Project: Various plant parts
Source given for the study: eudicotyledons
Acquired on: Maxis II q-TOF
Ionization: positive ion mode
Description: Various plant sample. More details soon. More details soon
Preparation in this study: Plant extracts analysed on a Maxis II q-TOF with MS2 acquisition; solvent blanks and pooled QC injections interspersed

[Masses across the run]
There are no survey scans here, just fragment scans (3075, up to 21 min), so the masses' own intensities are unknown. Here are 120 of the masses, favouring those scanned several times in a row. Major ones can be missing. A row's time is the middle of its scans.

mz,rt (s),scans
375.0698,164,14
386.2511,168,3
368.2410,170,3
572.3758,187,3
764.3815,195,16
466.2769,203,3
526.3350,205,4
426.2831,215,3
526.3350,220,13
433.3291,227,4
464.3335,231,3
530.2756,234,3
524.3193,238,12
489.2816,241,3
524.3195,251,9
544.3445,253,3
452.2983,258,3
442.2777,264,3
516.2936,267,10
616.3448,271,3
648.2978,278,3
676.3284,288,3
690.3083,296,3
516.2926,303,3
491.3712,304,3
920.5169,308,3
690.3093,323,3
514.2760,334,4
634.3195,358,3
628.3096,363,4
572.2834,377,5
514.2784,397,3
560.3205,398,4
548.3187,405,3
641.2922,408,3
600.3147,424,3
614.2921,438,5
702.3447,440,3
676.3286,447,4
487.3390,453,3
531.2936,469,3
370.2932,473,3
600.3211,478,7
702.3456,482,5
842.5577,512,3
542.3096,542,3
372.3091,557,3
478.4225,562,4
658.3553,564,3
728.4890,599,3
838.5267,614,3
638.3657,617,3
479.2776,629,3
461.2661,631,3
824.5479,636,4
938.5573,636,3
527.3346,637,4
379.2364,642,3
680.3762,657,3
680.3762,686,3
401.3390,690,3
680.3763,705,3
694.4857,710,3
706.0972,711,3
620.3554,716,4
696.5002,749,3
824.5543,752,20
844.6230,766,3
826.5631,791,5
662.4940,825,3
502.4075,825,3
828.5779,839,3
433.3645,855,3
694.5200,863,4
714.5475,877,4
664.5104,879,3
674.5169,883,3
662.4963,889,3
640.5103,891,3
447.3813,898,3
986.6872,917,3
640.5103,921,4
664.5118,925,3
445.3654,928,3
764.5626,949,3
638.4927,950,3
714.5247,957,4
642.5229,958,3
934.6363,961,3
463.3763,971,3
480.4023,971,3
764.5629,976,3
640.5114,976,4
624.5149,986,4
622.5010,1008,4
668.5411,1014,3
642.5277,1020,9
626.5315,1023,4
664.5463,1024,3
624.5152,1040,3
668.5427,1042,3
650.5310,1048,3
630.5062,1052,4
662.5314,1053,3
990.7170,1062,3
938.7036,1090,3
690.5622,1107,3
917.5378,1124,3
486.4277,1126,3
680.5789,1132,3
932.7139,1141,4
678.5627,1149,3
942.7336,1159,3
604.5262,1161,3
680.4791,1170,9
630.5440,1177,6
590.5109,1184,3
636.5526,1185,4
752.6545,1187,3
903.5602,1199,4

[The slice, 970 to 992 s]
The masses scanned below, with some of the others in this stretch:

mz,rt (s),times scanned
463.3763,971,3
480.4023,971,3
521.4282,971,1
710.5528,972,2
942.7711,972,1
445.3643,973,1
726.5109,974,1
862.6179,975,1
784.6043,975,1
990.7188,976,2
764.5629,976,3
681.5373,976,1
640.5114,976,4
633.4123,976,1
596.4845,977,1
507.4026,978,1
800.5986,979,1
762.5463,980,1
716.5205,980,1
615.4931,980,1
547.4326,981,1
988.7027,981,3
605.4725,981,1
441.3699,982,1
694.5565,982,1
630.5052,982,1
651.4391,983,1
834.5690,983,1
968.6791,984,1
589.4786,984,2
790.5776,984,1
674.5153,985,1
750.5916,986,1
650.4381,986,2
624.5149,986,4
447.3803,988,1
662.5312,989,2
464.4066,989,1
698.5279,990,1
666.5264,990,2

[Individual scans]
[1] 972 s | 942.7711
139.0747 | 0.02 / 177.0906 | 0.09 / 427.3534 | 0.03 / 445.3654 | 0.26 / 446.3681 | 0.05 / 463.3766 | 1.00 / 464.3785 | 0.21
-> C58H104NO8+; most likely C29H50O4 as [2M+NH4]+. No structure assigned. Another ion of the same compound would help confirm this. Estimated probability 0.81.

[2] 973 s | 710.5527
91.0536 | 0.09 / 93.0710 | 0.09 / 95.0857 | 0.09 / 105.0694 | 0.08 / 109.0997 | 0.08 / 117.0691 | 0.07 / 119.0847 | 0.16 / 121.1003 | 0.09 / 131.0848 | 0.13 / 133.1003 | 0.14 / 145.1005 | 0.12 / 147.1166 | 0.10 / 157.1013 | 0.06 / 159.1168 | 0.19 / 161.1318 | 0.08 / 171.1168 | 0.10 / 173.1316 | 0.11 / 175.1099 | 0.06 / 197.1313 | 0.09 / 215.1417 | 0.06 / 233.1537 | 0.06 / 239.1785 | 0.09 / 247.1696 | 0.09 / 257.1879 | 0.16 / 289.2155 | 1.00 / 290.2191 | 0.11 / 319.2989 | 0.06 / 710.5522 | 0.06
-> Small ions: 173.1316 C13H17+, 171.1168 C13H15+, 131.0848 C10H11+, 119.0847 C9H11+, 95.0857 C7H11+. Candidate ion formulas, none certain: C41H76NO8+, score 0.69. Top candidate: [M+H]+ of C41H75NO8.

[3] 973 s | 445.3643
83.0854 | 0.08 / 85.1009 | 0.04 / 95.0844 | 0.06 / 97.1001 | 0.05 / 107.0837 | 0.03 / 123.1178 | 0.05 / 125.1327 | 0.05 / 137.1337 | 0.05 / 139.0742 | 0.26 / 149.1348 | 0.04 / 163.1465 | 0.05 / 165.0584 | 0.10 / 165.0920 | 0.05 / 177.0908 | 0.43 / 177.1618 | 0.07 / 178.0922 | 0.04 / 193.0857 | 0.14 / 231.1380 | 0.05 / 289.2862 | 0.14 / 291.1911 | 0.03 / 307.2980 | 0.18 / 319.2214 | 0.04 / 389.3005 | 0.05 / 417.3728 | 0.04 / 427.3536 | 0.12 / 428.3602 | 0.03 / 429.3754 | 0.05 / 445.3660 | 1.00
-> Elutes with scan 1, and the two masses fit one molecule, C29H50O4, as [2M+NH4]+ there and [M+H-H2O]+ here. So this ion is probably C29H49O3+.

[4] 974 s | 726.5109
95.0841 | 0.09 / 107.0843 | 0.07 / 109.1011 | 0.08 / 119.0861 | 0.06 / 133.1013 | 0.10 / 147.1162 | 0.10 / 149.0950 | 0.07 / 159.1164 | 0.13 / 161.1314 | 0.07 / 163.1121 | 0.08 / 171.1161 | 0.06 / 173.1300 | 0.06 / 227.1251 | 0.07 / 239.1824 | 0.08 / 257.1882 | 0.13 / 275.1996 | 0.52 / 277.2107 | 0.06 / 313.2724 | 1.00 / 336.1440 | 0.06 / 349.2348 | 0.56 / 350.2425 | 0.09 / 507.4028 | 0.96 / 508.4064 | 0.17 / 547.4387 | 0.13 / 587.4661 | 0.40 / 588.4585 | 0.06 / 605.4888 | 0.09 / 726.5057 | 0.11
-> Small ions: 171.1161 C13H15+, 163.1121 C11H15O+, 119.0861 C9H11+, 109.1011 C8H13+.

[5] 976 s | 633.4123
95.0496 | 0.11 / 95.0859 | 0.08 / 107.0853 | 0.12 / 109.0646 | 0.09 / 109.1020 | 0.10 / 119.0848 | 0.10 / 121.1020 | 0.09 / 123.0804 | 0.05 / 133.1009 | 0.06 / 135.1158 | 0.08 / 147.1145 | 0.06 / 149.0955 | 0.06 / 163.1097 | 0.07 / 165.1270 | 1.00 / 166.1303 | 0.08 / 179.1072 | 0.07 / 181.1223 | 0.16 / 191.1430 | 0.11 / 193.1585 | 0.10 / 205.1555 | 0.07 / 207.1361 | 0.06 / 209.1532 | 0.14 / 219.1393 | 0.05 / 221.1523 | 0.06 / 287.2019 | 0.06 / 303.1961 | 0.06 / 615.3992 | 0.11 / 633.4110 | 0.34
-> Ion formula probably C40H57O6+. Estimated probability 0.82.

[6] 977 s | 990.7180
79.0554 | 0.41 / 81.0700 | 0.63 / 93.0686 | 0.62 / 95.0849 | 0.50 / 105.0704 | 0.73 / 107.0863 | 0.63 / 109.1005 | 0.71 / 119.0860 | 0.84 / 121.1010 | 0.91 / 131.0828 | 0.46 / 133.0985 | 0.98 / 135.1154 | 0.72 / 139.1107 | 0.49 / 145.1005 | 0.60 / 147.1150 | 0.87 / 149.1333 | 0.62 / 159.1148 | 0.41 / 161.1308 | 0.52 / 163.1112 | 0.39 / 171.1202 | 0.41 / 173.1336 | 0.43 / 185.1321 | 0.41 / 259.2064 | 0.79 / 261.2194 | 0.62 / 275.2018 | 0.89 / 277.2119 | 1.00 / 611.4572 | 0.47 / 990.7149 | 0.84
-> Ion formula probably C57H100NO12+.

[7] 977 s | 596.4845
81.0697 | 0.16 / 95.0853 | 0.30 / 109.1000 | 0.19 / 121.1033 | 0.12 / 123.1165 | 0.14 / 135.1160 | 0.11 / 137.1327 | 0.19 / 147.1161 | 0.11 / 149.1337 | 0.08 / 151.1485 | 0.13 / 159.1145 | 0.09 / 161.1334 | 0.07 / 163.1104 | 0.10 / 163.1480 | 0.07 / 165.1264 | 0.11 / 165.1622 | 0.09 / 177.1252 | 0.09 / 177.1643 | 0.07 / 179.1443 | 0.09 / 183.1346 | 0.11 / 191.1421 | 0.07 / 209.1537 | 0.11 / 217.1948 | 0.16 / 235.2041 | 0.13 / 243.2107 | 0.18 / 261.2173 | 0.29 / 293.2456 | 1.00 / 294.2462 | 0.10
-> Ion formula probably C35H66NO6+. Estimated probability 0.65.

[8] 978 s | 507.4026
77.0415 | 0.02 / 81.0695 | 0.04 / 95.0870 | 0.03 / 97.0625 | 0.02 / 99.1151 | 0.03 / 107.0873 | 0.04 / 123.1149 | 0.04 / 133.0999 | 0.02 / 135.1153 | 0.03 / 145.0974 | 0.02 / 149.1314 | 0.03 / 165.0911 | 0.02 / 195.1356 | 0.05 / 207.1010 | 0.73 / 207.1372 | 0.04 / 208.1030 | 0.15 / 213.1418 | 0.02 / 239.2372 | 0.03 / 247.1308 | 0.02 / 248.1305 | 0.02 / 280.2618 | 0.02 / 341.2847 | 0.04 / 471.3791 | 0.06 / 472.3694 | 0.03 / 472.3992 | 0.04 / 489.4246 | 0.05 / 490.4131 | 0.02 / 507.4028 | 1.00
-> Ion formula probably C31H55O5+. This scan alone may not settle the call. Estimated probability 0.78.

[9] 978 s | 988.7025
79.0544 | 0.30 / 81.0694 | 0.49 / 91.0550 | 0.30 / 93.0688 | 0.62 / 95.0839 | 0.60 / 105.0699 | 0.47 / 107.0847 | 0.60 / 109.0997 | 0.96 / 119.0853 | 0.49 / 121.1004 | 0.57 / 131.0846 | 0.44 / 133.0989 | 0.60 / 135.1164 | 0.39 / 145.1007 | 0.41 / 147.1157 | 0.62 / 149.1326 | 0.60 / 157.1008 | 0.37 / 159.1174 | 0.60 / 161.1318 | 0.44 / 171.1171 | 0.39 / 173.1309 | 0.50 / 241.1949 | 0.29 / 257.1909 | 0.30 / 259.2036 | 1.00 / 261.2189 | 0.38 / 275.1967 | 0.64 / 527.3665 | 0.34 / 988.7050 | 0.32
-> Small ions: 149.1326 C11H17+, 119.0853 C9H11+, 107.0847 C8H11+, 93.0688 C7H9+, 81.0694 C6H9+.

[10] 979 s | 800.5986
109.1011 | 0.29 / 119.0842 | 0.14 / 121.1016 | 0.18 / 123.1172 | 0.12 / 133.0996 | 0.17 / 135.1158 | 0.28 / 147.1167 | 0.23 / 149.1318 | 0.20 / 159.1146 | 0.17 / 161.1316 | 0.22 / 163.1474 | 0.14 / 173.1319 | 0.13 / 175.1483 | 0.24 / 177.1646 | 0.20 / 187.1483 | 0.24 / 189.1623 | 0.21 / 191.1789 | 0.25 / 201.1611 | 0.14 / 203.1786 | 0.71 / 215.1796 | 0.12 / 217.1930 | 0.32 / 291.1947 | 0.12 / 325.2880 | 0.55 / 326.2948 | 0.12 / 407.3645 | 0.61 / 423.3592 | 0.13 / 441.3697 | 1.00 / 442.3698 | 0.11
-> C48H82NO8+; most likely C48H78O8 as [M+NH4]+. No structure assigned. Estimated probability 0.73.

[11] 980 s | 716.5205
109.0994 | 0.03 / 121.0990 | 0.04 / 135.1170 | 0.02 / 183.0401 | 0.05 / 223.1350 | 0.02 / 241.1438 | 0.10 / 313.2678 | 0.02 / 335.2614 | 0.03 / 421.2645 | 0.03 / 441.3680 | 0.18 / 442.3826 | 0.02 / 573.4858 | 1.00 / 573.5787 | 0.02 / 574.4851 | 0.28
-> Tentatively CCC=CCC=CCC=CCCCCCCCC(=O)OC(COC(=O)CCCCCCCCCCCCCCC)COP(=O)(O)OCC or a related isomer (C39H71O8P, [M+NH4]+). Estimated probability 0.53. Class: Glycerophospholipids.

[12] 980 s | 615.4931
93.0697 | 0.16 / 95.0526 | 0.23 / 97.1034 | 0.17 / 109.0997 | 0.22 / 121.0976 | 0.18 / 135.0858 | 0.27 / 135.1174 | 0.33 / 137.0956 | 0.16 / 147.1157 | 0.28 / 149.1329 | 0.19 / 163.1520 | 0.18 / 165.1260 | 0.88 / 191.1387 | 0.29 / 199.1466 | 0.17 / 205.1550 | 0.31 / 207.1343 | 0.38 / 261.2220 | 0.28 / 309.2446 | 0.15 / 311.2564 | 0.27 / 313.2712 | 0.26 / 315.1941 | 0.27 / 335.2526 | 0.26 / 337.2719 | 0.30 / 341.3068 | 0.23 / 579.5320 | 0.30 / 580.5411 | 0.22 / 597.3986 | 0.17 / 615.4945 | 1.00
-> Ion formula probably C39H67O5+.

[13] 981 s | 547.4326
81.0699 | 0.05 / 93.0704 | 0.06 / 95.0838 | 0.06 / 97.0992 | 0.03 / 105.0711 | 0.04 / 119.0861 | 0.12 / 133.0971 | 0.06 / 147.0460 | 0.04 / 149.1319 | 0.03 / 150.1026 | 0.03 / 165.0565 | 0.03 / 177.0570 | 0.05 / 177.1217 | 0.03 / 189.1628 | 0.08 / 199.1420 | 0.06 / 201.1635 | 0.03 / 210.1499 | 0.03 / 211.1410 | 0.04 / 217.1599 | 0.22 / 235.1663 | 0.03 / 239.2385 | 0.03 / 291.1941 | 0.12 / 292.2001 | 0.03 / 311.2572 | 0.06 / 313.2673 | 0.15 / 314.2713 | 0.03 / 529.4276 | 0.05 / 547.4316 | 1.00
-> Ion formula probably C34H59O5+.

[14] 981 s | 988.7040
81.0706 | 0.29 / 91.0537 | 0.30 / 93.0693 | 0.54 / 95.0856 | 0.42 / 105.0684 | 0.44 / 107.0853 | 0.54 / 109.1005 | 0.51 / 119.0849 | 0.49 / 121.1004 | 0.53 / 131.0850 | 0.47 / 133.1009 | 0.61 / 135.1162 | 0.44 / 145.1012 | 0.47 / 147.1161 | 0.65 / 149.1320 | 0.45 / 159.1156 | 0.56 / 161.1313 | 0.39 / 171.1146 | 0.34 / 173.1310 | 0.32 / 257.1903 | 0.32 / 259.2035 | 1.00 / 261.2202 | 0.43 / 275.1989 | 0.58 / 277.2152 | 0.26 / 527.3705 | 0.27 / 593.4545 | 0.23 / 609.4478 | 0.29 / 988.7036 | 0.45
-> Small ions: 131.0850 C10H11+, 119.0849 C9H11+, 109.1005 C8H13+, 107.0853 C8H11+, 93.0693 C7H9+.

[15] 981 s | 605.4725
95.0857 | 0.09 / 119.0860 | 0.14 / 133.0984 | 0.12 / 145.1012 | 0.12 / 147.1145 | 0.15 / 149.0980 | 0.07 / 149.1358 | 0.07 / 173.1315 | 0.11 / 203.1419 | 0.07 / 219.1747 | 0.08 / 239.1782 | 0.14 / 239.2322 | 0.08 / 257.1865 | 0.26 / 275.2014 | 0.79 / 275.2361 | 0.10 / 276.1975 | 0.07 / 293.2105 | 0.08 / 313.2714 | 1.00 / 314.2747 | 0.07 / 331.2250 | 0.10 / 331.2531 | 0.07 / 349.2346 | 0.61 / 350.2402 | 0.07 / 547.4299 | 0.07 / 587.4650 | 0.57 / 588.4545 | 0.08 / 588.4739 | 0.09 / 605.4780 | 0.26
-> Losses from the precursor: H2O to 587.4650. Ion formula probably C37H65O6+.

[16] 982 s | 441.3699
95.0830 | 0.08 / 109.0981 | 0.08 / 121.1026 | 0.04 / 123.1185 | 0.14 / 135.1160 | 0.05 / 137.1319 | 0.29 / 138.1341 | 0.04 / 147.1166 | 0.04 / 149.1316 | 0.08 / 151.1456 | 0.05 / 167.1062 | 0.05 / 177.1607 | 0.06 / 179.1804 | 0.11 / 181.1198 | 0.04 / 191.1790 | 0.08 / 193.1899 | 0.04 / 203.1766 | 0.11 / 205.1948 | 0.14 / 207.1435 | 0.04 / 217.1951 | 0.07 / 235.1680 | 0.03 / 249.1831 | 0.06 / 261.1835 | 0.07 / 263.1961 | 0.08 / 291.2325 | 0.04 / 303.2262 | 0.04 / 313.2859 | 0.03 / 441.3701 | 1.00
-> Composition C30H49O2+; not identified further. This scan alone may not settle the call.

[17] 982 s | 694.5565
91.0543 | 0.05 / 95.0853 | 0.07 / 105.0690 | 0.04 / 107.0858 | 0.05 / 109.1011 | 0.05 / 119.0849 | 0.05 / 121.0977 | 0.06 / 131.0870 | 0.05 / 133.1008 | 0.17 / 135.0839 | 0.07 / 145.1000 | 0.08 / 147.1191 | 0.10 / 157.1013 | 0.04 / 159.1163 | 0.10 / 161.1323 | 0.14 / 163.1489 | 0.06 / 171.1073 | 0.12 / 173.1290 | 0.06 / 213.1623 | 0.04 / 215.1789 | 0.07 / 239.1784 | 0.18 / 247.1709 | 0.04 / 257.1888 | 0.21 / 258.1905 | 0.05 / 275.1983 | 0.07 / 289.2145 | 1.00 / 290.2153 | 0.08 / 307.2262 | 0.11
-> Small ions: 119.0849 C9H11+, 109.1011 C8H13+, 95.0853 C7H11+, 91.0543 C7H7+.

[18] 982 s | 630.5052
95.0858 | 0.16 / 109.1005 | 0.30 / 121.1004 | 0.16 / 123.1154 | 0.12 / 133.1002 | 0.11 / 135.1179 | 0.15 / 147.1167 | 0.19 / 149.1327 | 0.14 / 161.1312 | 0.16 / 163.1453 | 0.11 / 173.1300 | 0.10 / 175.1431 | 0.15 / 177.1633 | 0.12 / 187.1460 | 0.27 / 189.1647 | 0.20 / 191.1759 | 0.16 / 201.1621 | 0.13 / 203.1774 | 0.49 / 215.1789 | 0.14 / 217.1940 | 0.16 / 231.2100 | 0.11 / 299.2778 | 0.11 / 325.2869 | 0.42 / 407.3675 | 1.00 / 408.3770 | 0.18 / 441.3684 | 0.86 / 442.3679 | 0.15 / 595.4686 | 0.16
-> C39H68NO5+; most likely C39H64O5 as [M+NH4]+. No structure assigned. Estimated probability 0.92.

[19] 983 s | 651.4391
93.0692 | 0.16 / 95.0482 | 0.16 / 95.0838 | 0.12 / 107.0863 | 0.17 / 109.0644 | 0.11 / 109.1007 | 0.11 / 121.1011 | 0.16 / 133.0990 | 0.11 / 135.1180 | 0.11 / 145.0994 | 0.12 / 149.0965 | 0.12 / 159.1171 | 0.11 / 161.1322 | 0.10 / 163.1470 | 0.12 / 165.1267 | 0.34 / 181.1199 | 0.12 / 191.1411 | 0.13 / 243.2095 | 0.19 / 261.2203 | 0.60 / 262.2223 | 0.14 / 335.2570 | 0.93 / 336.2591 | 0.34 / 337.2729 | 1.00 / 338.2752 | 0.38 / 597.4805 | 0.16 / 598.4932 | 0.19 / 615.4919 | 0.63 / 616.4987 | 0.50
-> Comes out with scan 18, and the two masses fit one molecule, C39H64O5, as [M+NH4]+ there and [M+K]+ here. Without that clue: Small ions: 163.1470 C12H19+, 149.0965 C10H13O+, 109.1007 C8H13+, 93.0692 C7H9+.

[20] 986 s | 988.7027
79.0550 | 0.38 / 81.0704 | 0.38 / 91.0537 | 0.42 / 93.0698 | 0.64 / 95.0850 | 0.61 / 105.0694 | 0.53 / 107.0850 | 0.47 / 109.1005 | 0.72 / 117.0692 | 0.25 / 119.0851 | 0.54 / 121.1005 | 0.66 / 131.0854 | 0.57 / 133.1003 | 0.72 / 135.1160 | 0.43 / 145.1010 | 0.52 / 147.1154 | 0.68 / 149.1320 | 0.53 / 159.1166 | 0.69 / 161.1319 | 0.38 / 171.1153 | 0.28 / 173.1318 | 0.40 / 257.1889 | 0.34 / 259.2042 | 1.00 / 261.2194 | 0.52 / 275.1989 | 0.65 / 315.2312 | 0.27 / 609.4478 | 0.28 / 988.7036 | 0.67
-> Small ions: 131.0854 C10H11+, 119.0851 C9H11+, 109.1005 C8H13+, 95.0850 C7H11+, 93.0698 C7H9+.

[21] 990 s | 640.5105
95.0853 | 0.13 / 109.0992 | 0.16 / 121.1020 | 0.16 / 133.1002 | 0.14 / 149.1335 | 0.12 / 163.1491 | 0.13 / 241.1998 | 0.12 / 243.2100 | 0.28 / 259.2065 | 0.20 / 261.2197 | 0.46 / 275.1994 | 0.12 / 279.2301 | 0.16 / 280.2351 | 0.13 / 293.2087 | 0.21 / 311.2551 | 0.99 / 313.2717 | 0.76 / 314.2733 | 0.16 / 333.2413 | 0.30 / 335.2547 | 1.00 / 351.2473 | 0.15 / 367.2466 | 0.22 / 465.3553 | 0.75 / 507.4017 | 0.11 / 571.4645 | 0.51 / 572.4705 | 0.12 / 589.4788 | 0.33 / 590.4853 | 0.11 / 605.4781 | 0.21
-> Losses from the precursor: H2O + NH3 to 605.4781. C37H70NO7+; most likely C37H66O7 as [M+NH4]+. No structure assigned.

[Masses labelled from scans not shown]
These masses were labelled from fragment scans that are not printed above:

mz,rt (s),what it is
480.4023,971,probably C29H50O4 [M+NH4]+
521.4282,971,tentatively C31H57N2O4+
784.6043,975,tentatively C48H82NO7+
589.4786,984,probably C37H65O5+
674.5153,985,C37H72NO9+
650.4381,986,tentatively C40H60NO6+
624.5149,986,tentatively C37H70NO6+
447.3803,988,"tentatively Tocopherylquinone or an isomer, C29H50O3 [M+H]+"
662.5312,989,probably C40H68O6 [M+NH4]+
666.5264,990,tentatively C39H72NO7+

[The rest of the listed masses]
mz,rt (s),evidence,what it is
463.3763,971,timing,probably [M+H]+ of the molecule that gives 480.4023 (C29H50O4)
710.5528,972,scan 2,unlabelled
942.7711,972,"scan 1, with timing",probably [2M+NH4]+ of the molecule that gives 480.4023 (C29H50O4)
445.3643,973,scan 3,probably C29H49O3+
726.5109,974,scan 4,unlabelled
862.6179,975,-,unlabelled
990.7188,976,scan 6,tentatively C57H100NO12+
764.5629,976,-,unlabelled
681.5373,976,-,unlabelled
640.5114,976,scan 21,probably C37H66O7 [M+NH4]+
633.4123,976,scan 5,tentatively C40H57O6+
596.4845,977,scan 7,tentatively C35H66NO6+
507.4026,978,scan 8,tentatively C31H55O5+
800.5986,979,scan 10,probably C48H78O8 [M+NH4]+
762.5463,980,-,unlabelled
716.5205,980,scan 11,"tentatively CCC=CCC=CCC=CCCCCCCCC(=O)OC(COC(=O)CCCCCCCCCCCCCCC)COP(=O)(O)OCC or an isomer, C39H71O8P [M+NH4]+"
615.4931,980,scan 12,tentatively C39H67O5+
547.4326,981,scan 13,tentatively C34H59O5+
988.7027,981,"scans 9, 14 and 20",unlabelled
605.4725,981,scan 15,tentatively C37H65O6+
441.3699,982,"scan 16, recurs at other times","probably C30H49O2+ (perhaps background, or a peak's tail)"
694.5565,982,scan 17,unlabelled
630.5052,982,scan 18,probably C39H64O5 [M+NH4]+
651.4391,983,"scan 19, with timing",probably [M+K]+ of the molecule that gives 630.5052 (C39H64O5)
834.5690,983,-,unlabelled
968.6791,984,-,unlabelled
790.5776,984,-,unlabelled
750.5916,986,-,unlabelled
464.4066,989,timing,probably [M+NH4]+ of the molecule that gives 447.3803 (tentatively Tocopherylquinone or an isomer)
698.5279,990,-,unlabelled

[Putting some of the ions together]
- At 971 s, 3 masses probably come from one molecule, C29H50O4: 480.4023 [M+NH4]+, 463.3763 [M+H]+ and 942.7711 [2M+NH4]+.
- At 982 s, 2 masses probably come from one molecule, C39H64O5: 630.5052 [M+NH4]+ and 651.4391 [M+K]+.
- At 988 s, 2 masses probably come from one molecule, tentatively Tocopherylquinone or an isomer (C29H50O3): 447.3803 [M+H]+ and 464.4066 [M+NH4]+.